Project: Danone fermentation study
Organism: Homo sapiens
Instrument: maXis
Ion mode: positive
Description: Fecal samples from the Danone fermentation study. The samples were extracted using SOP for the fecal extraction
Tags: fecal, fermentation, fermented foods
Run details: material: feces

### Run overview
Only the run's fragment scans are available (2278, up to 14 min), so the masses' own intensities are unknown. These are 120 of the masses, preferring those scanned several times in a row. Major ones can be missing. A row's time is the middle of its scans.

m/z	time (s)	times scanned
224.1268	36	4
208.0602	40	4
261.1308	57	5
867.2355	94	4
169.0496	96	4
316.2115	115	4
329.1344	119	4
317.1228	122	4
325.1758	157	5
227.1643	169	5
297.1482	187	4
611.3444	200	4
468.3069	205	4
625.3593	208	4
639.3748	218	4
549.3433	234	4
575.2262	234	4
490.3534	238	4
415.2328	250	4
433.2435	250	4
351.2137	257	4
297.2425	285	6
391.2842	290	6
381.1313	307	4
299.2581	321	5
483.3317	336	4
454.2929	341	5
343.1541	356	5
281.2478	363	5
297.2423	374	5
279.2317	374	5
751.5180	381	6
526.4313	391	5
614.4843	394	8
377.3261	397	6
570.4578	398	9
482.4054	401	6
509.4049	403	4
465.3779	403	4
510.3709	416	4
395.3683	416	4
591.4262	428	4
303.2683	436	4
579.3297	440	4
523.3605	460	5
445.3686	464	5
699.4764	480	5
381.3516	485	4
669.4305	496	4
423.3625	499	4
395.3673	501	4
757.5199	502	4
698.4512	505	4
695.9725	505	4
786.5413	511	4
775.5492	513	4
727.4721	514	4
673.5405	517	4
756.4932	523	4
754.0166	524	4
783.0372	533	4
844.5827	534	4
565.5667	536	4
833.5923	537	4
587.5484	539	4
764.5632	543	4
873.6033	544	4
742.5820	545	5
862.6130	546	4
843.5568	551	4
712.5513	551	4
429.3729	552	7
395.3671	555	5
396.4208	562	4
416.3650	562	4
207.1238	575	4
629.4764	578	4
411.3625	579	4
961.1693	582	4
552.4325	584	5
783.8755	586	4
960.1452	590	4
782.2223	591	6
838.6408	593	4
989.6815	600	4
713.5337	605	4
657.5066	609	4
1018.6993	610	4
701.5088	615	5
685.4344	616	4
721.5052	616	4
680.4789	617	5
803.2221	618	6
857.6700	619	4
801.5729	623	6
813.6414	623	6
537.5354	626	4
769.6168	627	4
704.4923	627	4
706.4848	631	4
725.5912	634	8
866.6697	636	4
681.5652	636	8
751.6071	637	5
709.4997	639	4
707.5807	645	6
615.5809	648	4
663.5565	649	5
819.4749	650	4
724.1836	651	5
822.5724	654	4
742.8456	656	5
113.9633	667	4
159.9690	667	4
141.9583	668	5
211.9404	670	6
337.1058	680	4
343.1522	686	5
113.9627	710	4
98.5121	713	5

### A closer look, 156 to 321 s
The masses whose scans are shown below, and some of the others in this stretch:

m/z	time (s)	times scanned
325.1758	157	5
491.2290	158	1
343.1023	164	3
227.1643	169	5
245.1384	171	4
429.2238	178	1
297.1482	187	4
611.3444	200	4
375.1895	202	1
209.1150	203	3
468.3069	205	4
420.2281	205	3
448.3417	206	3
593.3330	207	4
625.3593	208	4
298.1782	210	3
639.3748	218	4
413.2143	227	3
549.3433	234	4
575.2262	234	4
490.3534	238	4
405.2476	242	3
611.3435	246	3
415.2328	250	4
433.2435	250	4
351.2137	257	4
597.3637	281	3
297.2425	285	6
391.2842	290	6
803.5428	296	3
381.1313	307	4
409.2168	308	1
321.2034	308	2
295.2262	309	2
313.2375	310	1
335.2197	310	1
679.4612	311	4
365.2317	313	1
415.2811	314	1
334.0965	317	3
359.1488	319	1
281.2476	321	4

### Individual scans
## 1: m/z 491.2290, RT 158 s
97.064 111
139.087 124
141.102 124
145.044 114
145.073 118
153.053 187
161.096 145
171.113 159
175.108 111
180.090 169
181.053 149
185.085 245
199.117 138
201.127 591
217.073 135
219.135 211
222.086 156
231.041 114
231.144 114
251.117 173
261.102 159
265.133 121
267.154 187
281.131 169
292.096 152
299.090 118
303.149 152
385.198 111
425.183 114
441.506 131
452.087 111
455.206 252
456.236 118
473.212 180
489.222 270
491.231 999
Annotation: Neutral losses: 2 H2O to 455.206. Fragments with one fitting formula: 141.102 C7H13N2O+, 97.064 C6H9O+.

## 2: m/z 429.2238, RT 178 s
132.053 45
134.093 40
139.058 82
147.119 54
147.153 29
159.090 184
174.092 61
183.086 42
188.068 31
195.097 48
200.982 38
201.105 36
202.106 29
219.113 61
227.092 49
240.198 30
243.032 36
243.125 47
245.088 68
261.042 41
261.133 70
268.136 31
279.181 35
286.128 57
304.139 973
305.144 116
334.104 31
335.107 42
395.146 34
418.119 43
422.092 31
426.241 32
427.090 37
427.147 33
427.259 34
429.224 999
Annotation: Unassigned.

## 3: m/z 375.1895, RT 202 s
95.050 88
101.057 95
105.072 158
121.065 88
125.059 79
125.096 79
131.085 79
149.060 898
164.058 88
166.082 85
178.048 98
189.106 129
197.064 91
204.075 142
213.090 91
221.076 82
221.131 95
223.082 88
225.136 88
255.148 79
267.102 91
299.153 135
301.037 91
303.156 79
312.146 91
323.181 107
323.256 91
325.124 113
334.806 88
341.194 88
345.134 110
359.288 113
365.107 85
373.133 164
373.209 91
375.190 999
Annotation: Tentative composition C18H28N2NaO5+. Another ion of the same compound would help confirm this.

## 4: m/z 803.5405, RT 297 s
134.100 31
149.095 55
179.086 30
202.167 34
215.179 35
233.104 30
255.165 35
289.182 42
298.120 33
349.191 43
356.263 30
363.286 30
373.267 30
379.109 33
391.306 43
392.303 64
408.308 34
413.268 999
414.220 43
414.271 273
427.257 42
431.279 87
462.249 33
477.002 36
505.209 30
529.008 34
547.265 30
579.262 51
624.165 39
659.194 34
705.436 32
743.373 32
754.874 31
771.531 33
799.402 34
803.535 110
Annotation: Tentative composition C48H76NaO8+.
Annotated peaks: 391.306 = C21H43O6+; 413.268 = C26H37O4+; 427.257 = C28H36NaO2+; 431.279 = C26H39O5+; 803.535 = C48H76NaO8+ precursor

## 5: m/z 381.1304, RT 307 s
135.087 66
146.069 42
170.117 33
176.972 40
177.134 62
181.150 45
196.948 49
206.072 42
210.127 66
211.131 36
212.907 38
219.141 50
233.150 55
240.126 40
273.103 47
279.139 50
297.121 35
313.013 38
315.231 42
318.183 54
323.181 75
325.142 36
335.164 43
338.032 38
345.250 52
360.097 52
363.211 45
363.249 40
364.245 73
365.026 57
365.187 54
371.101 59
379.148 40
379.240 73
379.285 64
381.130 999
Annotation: Tentative composition C20H22NaO6+. A better scan would help confirm this.

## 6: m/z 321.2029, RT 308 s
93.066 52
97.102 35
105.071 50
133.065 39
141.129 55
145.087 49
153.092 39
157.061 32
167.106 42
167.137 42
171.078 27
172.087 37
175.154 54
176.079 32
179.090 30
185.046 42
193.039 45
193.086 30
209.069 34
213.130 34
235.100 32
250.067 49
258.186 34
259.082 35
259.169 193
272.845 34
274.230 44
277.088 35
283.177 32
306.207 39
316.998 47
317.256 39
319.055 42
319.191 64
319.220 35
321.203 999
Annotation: The ion is C17H30NaO4+. Another ion of the same compound would help confirm this.

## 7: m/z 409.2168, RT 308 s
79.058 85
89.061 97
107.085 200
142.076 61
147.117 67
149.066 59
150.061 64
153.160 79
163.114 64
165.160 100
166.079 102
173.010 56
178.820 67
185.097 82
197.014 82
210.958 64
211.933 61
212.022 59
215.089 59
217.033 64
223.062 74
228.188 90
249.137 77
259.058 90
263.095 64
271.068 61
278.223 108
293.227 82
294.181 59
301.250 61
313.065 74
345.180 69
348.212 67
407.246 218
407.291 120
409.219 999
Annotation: Fragments with one fitting formula: 147.117 C11H15+, 107.085 C8H11+.

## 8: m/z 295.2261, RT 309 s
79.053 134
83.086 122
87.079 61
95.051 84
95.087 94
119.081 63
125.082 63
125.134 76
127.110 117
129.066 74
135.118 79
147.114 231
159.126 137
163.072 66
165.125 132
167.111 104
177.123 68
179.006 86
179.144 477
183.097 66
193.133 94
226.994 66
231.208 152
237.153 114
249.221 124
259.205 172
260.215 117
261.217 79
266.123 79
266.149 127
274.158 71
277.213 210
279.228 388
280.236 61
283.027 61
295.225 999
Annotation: The ion is C18H31O3+.

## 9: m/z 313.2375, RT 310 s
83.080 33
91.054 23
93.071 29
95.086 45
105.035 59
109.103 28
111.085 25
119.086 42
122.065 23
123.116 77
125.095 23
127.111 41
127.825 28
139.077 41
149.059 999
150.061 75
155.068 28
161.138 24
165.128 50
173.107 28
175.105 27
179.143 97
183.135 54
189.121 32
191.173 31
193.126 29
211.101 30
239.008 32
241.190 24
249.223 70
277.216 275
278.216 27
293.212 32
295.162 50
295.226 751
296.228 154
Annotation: Likely formula C18H32O4 ([M+H]+, ion C18H33O4+).
Annotated peaks: 95.086 = C7H11+; 119.086 = C9H11+; 123.116 = C9H15+; 127.111 = C8H15O+; 149.059 = C9H9O2+; 179.143 = C12H19O+; 277.216 = C18H29O2+; 295.226 = C18H31O3+

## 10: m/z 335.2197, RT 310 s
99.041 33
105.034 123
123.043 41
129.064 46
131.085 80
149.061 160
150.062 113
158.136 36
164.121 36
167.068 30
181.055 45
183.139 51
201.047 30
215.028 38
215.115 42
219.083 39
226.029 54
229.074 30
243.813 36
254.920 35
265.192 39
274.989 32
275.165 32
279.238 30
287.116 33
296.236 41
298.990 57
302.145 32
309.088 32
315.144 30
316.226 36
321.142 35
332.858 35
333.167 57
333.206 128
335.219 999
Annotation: Comes out with scan 9, and the two masses fit one molecule, C18H32O4, as [M+H]+ there and [M+Na]+ here. So this ion is probably C18H32NaO4+.

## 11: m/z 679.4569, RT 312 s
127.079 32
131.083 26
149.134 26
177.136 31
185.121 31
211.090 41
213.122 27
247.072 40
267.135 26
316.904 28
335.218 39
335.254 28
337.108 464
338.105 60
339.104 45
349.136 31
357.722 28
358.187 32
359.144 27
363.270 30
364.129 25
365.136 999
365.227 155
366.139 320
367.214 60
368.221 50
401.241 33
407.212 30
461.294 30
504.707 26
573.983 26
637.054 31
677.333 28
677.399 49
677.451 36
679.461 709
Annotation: Tentative composition C33H68NaO12+. Another ion of the same compound would help confirm this.

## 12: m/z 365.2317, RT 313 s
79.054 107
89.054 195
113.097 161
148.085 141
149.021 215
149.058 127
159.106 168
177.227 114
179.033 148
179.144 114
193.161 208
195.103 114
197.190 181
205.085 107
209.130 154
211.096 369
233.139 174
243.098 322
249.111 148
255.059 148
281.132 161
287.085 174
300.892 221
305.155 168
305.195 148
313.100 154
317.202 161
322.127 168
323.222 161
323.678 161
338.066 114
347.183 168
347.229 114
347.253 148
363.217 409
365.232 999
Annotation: Tentative composition C21H33O5+.

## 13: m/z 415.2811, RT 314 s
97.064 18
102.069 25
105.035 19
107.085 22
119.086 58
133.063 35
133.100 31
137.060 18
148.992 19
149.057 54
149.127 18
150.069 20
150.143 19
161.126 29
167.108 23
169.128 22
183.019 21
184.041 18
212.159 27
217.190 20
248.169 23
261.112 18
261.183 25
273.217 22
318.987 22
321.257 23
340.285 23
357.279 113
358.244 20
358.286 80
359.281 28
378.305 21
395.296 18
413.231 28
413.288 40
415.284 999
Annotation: Fragments with one fitting formula: 149.127 C6H17N2O2+, 119.086 C9H11+, 107.085 C8H11+, 97.064 C6H9O+.

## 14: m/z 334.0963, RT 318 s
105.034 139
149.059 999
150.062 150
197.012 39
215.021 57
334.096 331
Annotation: Unknown.

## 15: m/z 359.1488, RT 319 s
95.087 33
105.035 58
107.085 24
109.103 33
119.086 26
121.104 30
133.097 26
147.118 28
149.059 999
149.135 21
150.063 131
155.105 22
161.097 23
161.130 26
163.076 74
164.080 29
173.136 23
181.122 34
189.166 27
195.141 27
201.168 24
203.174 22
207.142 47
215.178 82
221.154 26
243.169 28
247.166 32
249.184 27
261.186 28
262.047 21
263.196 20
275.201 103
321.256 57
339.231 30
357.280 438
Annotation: [M+H]+ of C20H22O6; best candidate, uncertain: Triethylene glycol dibenzoate, O=C(OCCOCCOCCOC(=O)c1ccccc1)c1ccccc1. A better scan would help confirm this.
Annotated peaks: 149.059 = C9H9O2+; 163.076 = C10H11O2+
Candidates for C20H22O6 [M+H]+, with the chance of each: Triethylene glycol dibenzoate, O=C(OCCOCCOCCOC(=O)c1ccccc1)c1ccccc1: 0.56; none of these: 0.44

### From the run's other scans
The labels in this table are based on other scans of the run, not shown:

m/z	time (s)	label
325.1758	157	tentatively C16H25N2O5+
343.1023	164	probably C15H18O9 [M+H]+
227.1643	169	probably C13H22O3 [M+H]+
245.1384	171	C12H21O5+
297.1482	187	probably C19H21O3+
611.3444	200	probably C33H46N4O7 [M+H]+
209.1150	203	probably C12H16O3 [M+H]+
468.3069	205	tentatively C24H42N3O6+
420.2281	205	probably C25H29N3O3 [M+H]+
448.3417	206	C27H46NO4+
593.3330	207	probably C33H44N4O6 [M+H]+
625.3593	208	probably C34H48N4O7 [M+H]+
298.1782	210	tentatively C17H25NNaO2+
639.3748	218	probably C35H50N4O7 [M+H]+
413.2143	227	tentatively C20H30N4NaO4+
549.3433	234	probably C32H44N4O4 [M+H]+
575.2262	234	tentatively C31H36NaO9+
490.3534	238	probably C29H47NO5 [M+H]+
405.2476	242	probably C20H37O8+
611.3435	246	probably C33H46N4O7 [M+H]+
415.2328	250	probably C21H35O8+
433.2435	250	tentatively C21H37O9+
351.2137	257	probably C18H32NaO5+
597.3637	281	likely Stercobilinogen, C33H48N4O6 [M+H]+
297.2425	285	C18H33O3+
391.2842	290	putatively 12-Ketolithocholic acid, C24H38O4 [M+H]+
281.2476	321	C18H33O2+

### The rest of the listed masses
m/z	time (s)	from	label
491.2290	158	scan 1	unlabelled
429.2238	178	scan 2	unlabelled
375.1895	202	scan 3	tentatively C18H28N2NaO5+
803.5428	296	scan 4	tentatively C48H76NaO8+
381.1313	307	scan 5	tentatively C20H22NaO6+
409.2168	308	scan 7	unlabelled
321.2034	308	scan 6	probably C17H30NaO4+
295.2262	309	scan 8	probably C18H31O3+
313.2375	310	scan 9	probably C18H32O4 [M+H]+
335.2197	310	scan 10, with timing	probably [M+Na]+ of the molecule that gives 313.2375 (C18H32O4)
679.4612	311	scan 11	tentatively C33H68NaO12+
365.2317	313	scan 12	tentatively C21H33O5+
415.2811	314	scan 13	unlabelled
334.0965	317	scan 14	unlabelled
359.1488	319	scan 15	tentatively Triethylene glycol dibenzoate, C20H22O6 [M+H]+, usually a lab contaminant

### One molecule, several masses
- At 310 s, 2 masses probably come from one molecule, C18H32O4: 313.2375 [M+H]+ and 335.2197 [M+Na]+.